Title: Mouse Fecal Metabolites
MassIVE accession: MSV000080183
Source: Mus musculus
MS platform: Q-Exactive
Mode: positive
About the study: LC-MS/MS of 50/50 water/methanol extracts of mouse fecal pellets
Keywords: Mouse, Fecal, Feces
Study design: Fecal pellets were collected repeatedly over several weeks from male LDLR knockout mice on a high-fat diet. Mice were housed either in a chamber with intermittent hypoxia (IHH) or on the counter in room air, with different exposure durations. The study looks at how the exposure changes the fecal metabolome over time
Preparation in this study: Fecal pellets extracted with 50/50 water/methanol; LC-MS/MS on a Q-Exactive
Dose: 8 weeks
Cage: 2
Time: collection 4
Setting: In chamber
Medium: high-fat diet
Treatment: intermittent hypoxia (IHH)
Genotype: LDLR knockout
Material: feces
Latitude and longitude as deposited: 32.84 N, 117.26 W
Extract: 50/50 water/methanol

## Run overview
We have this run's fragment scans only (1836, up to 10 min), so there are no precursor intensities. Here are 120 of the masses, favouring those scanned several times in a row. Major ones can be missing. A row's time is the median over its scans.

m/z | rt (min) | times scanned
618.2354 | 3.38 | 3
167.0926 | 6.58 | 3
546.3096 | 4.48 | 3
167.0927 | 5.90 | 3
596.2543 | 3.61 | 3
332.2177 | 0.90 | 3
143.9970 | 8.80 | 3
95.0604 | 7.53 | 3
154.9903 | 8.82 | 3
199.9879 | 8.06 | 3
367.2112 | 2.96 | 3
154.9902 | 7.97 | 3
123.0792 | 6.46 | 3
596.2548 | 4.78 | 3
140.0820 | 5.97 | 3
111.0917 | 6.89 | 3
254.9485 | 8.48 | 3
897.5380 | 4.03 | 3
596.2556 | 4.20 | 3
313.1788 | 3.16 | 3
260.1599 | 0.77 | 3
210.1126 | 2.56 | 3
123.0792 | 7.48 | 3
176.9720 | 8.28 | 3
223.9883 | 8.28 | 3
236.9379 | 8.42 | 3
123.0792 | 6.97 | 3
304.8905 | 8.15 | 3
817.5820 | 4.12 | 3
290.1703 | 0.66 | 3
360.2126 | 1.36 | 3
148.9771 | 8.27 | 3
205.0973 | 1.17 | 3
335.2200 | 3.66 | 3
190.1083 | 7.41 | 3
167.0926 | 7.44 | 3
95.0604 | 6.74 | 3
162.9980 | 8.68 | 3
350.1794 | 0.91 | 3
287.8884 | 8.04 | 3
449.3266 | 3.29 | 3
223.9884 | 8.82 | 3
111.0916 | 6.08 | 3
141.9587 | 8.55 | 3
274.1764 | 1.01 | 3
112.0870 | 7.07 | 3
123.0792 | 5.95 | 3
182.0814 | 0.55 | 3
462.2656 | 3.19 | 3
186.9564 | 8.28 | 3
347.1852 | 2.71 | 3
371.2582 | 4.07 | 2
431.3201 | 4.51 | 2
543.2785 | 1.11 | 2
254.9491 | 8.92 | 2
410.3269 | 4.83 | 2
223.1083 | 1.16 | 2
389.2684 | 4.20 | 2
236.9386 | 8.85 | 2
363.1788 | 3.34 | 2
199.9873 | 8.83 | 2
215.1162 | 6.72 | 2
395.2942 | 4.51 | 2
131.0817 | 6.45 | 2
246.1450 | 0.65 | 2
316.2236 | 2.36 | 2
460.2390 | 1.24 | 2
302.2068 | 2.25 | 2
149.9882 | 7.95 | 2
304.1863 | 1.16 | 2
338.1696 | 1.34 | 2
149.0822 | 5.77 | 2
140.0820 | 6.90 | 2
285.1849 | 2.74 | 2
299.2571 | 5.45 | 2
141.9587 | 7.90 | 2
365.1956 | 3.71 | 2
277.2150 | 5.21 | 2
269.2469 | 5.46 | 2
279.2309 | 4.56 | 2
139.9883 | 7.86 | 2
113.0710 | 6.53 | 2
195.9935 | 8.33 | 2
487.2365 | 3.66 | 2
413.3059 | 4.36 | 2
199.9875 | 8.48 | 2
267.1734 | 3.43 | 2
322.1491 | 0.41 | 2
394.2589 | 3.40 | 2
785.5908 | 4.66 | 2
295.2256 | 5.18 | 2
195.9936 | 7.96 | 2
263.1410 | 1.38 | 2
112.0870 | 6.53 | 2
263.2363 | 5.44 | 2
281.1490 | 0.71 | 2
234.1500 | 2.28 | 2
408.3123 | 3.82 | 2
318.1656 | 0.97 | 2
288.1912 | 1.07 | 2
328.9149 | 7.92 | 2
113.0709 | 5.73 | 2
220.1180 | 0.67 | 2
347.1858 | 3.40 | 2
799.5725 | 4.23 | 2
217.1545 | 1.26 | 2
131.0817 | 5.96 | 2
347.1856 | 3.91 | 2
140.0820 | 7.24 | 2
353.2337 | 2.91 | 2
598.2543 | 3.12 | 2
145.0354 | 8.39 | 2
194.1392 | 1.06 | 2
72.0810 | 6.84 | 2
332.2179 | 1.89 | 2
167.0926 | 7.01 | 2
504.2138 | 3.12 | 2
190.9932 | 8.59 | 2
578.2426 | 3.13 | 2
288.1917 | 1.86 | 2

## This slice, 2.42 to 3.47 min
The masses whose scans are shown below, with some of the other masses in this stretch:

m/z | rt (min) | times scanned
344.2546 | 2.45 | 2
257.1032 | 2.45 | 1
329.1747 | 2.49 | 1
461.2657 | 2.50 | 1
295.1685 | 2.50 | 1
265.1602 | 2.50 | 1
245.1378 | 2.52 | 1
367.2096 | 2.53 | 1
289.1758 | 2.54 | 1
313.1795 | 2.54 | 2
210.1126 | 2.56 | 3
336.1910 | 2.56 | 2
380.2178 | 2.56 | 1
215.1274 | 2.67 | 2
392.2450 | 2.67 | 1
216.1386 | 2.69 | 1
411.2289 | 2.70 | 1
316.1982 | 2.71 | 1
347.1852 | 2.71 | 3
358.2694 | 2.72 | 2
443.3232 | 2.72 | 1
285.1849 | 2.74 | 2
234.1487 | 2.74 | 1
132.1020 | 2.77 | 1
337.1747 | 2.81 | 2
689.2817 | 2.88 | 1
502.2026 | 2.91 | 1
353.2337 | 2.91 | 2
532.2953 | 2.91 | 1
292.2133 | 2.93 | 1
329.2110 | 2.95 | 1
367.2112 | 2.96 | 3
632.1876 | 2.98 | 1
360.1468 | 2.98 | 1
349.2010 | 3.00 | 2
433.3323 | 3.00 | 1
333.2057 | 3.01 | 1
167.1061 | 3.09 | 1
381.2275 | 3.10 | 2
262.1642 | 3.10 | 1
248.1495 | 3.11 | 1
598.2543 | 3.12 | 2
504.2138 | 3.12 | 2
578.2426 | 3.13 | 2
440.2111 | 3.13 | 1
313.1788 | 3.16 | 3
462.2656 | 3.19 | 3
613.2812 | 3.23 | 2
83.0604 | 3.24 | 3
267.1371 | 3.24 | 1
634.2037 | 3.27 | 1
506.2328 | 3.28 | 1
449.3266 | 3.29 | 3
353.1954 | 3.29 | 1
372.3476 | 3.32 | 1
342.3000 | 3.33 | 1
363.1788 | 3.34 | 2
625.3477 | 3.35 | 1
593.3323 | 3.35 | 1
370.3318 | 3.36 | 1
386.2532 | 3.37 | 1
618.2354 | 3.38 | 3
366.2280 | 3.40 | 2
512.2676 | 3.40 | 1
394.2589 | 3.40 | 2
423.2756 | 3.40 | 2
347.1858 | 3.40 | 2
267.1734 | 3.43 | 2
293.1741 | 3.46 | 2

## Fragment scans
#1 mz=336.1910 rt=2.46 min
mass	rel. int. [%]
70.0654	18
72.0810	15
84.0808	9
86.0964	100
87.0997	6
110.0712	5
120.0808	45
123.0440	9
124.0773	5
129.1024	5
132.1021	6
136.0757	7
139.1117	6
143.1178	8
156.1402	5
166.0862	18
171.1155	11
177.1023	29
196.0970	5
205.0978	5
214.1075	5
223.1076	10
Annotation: [M+H]+ of C17H25N3O4; a weak lead is Leu-Gly-Phe, CC(C)CC(N)C(=O)NCC(=O)NC(Cc1ccccc1)C(=O)O or something close to it.
Structure candidates for C17H25N3O4 [M+H]+, most likely first:
Leu-Gly-Phe, CC(C)CC(N)C(=O)NCC(=O)NC(Cc1ccccc1)C(=O)O 0.14
Ile-Gly-Phe, CCC(C)C(N)C(=O)NCC(=O)NC(Cc1ccccc1)C(=O)O 0.06
Gly-Leu-Phe, CC(C)CC(NC(=O)CN)C(=O)NC(Cc1ccccc1)C(=O)O 0.05
other 0.75

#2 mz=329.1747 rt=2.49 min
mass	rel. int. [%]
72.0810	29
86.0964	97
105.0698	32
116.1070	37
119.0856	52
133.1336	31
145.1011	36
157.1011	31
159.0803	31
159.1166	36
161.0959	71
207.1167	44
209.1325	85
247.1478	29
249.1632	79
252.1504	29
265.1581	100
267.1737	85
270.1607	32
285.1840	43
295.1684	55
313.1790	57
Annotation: Mass differences fit CO2 to 285.1840, CH2O2 + H2O to 265.1581. Small ions: 159.1166 C12H15+, 145.1011 C11H13+, 119.0856 C9H11+, 105.0698 C8H9+, 86.0964 C5H12N+.

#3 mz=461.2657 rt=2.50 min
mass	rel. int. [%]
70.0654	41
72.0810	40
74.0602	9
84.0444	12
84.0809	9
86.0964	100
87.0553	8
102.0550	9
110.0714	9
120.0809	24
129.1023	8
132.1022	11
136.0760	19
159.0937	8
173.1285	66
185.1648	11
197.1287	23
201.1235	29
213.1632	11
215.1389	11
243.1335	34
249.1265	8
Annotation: Candidate ion formulas, none certain: C25H37N2O6+ 0.11. Small ions: 120.0809 C8H10N+, 86.0964 C5H12N+, 84.0444 C4H6NO+, 72.0810 C4H10N+, 70.0654 C4H8N+.

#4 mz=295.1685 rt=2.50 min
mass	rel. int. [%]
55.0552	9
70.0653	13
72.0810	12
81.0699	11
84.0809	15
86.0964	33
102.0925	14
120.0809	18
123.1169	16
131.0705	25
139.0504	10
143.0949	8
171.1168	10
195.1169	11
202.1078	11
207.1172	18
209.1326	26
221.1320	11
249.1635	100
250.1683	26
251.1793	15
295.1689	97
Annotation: Candidate ion formulas, none certain: C12H27N2O4S+ 0.12. Mass differences fit CO2 to 251.1793, CH2O2 to 249.1635. Small ions: 123.1169 C9H15+, 120.0809 C8H10N+, 102.0925 C5H12NO+, 86.0964 C5H12N+, 84.0809 C5H10N+.

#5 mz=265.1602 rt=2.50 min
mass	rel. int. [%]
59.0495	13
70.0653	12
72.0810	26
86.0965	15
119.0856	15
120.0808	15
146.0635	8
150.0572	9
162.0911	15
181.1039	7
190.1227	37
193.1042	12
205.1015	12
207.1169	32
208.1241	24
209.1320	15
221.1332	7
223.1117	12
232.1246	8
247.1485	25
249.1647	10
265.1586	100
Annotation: Mass differences fit H2O to 247.1485. Small ions: 119.0856 C9H11+, 72.0810 C4H10N+, 70.0653 C4H8N+, 59.0495 C3H7O+.

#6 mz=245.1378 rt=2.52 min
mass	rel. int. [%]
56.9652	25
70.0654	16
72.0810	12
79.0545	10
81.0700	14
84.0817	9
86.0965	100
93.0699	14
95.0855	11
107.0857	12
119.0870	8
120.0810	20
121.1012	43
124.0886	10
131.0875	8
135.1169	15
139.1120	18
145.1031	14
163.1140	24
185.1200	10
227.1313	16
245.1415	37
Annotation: Small ions: 135.1169 C10H15+, 121.1012 C9H13+, 120.0810 C8H10N+, 86.0965 C5H12N+, 70.0654 C4H8N+.

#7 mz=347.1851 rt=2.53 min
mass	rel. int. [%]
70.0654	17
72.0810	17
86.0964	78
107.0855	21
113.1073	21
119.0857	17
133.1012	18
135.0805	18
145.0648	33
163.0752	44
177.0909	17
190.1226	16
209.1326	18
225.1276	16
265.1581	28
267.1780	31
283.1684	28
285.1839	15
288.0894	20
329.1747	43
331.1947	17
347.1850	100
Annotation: Candidate ion formulas, none certain: C21H23N4O+ 0.09. Mass differences fit H2O to 329.1747, CH2O2 + H2O to 283.1684. Small ions: 133.1012 C10H13+, 119.0857 C9H11+, 113.1073 C6H13N2+, 107.0855 C8H11+, 86.0964 C5H12N+.

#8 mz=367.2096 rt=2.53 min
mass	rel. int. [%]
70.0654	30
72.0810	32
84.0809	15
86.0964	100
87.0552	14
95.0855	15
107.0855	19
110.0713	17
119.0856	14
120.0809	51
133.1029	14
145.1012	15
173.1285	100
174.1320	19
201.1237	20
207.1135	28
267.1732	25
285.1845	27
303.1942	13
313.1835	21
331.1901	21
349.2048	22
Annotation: Mass differences fit 2 H2O to 331.1901, CH2O2 + H2O to 303.1942. Small ions: 120.0809 C8H10N+, 107.0855 C8H11+, 86.0964 C5H12N+, 72.0810 C4H10N+, 70.0654 C4H8N+.

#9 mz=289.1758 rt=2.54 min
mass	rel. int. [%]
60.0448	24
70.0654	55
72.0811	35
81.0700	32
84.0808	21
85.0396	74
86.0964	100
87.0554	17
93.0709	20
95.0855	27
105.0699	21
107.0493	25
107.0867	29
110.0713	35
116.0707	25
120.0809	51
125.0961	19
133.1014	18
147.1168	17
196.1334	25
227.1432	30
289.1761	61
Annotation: Best ion formula, uncertain: C13H25N2O5+. This spectrum alone may not be enough to confirm it.

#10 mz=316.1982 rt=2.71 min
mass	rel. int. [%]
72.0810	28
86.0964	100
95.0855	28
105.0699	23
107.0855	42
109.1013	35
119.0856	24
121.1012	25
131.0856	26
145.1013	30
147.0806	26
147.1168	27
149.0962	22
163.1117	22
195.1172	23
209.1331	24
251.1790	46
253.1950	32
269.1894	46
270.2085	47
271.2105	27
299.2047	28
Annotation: Small ions: 145.1013 C11H13+, 109.1013 C8H13+, 107.0855 C8H11+, 95.0855 C7H11+, 86.0964 C5H12N+.

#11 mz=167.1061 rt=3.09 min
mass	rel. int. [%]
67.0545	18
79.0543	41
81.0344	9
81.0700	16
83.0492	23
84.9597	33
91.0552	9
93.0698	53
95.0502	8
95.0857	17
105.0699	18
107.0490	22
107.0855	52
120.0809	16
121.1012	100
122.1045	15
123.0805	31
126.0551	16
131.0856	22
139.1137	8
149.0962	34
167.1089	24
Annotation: Candidate ion formulas, none certain: C10H15O2+ 0.92. The first would be C10H14O2 as [M+H]+. Under C10H15O2+: assigned product ions: 149.0962 C10H13O+, 123.0805 C8H11O+, 121.1012 C9H13+, 107.0855 C8H11+, 93.0698 C7H9+, 79.0543 C6H7+. Mass differences fit H2O to 149.0962, 2 H2O to 131.0856, CH2O2 to 121.1012, C2H4O2 to 107.0855.

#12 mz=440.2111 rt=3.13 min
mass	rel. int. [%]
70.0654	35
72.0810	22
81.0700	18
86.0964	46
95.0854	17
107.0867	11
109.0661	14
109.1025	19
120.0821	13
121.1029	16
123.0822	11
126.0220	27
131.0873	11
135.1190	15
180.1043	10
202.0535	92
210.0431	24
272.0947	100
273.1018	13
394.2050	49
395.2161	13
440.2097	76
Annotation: Mass differences fit CH2O2 to 394.2050. Small ions: 95.0854 C7H11+, 86.0964 C5H12N+, 81.0700 C6H9+, 72.0810 C4H10N+, 70.0654 C4H8N+.

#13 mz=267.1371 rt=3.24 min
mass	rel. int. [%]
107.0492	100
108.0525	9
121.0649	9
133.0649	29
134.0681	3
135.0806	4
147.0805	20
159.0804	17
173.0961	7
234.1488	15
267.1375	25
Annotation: Ion C18H19O2+, likely [M+H]+ of C18H18O2; structure open.
Structure candidates for C18H18O2 [M+H]+, most likely first:
4b,5,6,10b,11,12-hexahydrochrysene-2,8-diol, Oc1ccc2c(c1)CCC1c3ccc(O)cc3CCC21 0.08
Oc1ccc2c(c1)CCC1(C2)Cc2ccc(O)cc2C1 0.05
Oc1ccc2c(c1)CC1(CC2)Cc2ccc(O)cc2C1 0.04
other 0.83

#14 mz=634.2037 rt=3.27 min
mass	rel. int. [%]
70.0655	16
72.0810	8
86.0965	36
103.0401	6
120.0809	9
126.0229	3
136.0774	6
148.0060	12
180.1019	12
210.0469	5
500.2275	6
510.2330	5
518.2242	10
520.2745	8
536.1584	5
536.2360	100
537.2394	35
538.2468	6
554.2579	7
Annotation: Small ions: 120.0809 C8H10N+, 86.0965 C5H12N+, 72.0810 C4H10N+, 70.0655 C4H8N+.

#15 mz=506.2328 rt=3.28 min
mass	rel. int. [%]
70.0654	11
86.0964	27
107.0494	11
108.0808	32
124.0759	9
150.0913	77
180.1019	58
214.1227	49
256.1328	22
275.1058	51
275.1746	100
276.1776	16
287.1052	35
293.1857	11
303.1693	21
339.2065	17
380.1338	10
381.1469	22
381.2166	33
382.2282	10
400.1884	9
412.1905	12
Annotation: Small ions: 108.0808 C7H10N+, 86.0964 C5H12N+, 70.0654 C4H8N+.

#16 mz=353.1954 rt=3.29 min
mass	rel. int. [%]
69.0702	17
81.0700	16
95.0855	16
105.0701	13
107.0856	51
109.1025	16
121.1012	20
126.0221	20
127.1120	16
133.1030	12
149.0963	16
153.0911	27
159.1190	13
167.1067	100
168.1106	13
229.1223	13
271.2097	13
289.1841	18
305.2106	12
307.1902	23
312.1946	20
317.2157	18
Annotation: Mass differences fit CH2O2 to 307.1902. Small ions: 121.1012 C9H13+, 107.0856 C8H11+, 95.0855 C7H11+, 81.0700 C6H9+, 69.0702 C5H9+.

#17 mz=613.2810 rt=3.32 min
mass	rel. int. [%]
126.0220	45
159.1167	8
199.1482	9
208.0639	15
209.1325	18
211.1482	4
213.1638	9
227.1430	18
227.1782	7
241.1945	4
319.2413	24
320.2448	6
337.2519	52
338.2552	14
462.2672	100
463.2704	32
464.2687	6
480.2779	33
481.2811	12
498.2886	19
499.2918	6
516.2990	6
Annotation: Fragments: 462.2672 C22H40NO9+, 126.0220 C2H8NO3S+. [M+NH4]+ of C26H45NO10S2; a weak lead is 3-Sulfocholyltaurine, CC(CCC(=O)NCCS(=O)(=O)O)C1CCC2C3C(O)CC4CC(OS(=O)(=O)O)CCC4(C)C3CC(O)C12C or something close to it.
Structure candidates for C26H45NO10S2 [M+NH4]+, most likely first:
3-Sulfocholyltaurine, CC(CCC(=O)NCCS(=O)(=O)O)C1CCC2C3C(O)CC4CC(OS(=O)(=O)O)CCC4(C)C3CC(O)C12C 0.28
CC(CCC(=O)NCCS(=O)(=O)O)C1CCC2C3C(OS(=O)(=O)O)CC4CC(O)CCC4(C)C3CC(O)C12C 0.14
CC(CCC(=O)NCCS(=O)(=O)O)C1CCC2C3C(O)CC4CC(O)CCC4(C)C3CC(OS(=O)(=O)O)C12C (in silico) 0.03
other 0.55

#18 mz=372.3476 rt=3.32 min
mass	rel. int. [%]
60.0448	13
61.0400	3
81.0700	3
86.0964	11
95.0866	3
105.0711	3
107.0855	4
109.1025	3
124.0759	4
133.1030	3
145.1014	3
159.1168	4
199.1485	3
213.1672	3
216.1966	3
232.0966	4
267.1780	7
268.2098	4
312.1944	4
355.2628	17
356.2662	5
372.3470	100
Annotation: Best ion formula, uncertain: C22H46NO3+. This scan alone may not settle the call.

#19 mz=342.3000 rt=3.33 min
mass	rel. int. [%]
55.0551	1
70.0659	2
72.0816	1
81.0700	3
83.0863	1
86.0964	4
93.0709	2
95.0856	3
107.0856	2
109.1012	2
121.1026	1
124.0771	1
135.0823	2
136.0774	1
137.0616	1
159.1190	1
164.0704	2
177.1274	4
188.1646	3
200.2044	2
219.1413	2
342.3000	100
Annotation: Best ion formula, uncertain: C20H40NO3+.

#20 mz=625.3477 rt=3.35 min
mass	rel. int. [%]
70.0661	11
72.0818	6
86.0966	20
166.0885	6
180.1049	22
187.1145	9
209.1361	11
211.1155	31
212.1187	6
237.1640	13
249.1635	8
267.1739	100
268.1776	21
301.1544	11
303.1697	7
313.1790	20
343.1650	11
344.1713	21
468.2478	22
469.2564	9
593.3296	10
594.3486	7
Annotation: Small ions: 86.0966 C5H12N+, 72.0818 C4H10N+, 70.0661 C4H8N+.

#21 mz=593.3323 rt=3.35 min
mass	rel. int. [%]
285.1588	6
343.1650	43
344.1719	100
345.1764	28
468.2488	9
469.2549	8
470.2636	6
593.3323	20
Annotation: Ion C33H45N4O6+, likely [M+H]+ of C33H44N4O6; structure open. Class: Tetrapyrroles and derivatives.
Structure candidates for C33H44N4O6 [M+H]+, most likely first:
CCC1=C(C)C(Cc2[nH]c(C=C3N=C(CC4NC(=O)C(C)C4CC)C(C)=C3CCC(=O)O)c(CCC(=O)O)c2C)NC1=O (in silico) 0.16
other 0.84

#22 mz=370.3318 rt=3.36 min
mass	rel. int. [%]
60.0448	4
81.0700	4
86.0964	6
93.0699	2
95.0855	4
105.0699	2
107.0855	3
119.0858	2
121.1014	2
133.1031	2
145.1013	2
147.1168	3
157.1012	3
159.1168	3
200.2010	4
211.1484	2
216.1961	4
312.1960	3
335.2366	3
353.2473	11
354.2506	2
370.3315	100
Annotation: Best ion formula, uncertain: C22H44NO3+.

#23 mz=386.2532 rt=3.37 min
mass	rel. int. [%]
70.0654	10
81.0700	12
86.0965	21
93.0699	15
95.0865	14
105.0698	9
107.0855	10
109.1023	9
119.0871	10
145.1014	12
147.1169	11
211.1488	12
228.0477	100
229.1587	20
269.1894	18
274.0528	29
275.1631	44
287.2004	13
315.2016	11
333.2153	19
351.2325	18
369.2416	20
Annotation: Best ion formula, uncertain: C20H36NO6+.

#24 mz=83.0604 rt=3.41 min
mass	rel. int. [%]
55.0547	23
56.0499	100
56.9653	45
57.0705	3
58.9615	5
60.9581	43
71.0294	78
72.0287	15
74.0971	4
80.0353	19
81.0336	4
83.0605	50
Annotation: Composition C4H7N2+; not identified further. This scan alone may not settle the call. Some main peaks are unassigned, so the spectrum may be mixed.

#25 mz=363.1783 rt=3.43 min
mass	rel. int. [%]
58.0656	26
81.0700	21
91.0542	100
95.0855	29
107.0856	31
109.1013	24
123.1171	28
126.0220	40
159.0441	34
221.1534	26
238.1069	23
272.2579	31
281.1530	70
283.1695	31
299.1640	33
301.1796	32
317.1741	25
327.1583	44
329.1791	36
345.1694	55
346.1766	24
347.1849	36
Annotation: Ion C20H27O6+, likely [M+H]+ of C20H26O6; structure open.
Structure candidates for C20H26O6 [M+H]+, most likely first:
Nodosin, C=C1C(=O)C23CC1CC(O)C2C12COC(O)C1C(C)(C)CCC2OC3=O 0.18
CC1=C(C=O)CCC2C(=C1O)C(=O)OC1CCC(C)(C)C3C(O)OCC123 0.04
Enmein, C=C1C(=O)C23CC1CCC2C12COC(O)C1C(C)(C)C(O)CC2OC3=O 0.03
other 0.75

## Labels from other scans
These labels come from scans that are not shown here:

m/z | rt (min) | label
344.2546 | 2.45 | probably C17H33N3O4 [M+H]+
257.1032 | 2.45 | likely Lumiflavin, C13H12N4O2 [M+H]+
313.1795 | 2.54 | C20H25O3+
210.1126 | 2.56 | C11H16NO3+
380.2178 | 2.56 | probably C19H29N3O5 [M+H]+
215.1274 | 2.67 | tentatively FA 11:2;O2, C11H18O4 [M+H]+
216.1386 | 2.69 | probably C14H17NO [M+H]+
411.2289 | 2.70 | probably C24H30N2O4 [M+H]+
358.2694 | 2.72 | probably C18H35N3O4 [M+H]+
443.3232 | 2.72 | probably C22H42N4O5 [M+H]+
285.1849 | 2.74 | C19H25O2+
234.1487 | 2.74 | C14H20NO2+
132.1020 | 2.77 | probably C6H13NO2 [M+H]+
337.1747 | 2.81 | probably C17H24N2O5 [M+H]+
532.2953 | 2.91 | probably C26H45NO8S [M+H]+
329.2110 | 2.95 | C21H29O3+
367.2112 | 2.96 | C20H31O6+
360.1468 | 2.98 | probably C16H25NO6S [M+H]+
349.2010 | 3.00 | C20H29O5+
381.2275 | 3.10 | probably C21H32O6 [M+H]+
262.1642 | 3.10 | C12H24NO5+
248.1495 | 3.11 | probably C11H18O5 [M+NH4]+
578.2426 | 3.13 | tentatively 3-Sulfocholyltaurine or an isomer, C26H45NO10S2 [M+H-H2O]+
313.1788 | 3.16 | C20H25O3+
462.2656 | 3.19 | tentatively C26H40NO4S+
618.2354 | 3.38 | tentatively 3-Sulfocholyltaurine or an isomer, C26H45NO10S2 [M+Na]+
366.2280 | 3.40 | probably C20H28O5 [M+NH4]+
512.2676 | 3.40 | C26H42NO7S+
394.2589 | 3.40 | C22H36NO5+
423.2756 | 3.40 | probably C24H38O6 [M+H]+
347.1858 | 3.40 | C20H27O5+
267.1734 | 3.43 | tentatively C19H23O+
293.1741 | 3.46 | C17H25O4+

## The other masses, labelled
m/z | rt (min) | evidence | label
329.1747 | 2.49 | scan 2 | unknown
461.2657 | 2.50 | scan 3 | unknown
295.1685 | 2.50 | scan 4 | unknown
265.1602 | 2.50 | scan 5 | unknown
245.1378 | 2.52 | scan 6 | unknown
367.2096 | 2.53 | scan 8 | unknown
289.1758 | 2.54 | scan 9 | tentatively C13H25N2O5+
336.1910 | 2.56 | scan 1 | tentatively Leu-Gly-Phe or an isomer, C17H25N3O4 [M+H]+
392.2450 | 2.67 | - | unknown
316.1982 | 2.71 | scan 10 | unknown
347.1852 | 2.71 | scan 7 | unknown
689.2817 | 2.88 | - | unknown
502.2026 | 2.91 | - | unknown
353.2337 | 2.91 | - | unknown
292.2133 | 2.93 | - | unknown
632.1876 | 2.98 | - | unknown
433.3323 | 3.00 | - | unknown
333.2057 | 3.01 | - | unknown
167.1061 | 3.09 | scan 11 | unknown
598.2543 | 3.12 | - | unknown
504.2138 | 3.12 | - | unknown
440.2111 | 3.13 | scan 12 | unknown
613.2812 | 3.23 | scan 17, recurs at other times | tentatively 3-Sulfocholyltaurine or an isomer, C26H45NO10S2 [M+NH4]+ (perhaps background, or a peak's tail)
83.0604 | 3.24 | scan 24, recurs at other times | probably C4H7N2+ (the spectrum may be mixed) (perhaps background, or a peak's tail)
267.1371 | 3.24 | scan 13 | probably C18H18O2 [M+H]+
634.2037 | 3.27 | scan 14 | unknown
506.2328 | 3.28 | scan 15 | unknown
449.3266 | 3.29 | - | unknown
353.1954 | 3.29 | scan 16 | unknown
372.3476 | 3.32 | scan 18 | tentatively C22H46NO3+
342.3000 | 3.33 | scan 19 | tentatively C20H40NO3+
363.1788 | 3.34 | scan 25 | probably C20H26O6 [M+H]+
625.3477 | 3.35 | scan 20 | unknown
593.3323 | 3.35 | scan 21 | probably C33H44N4O6 [M+H]+
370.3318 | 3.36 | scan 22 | tentatively C22H44NO3+
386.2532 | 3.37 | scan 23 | tentatively C20H36NO6+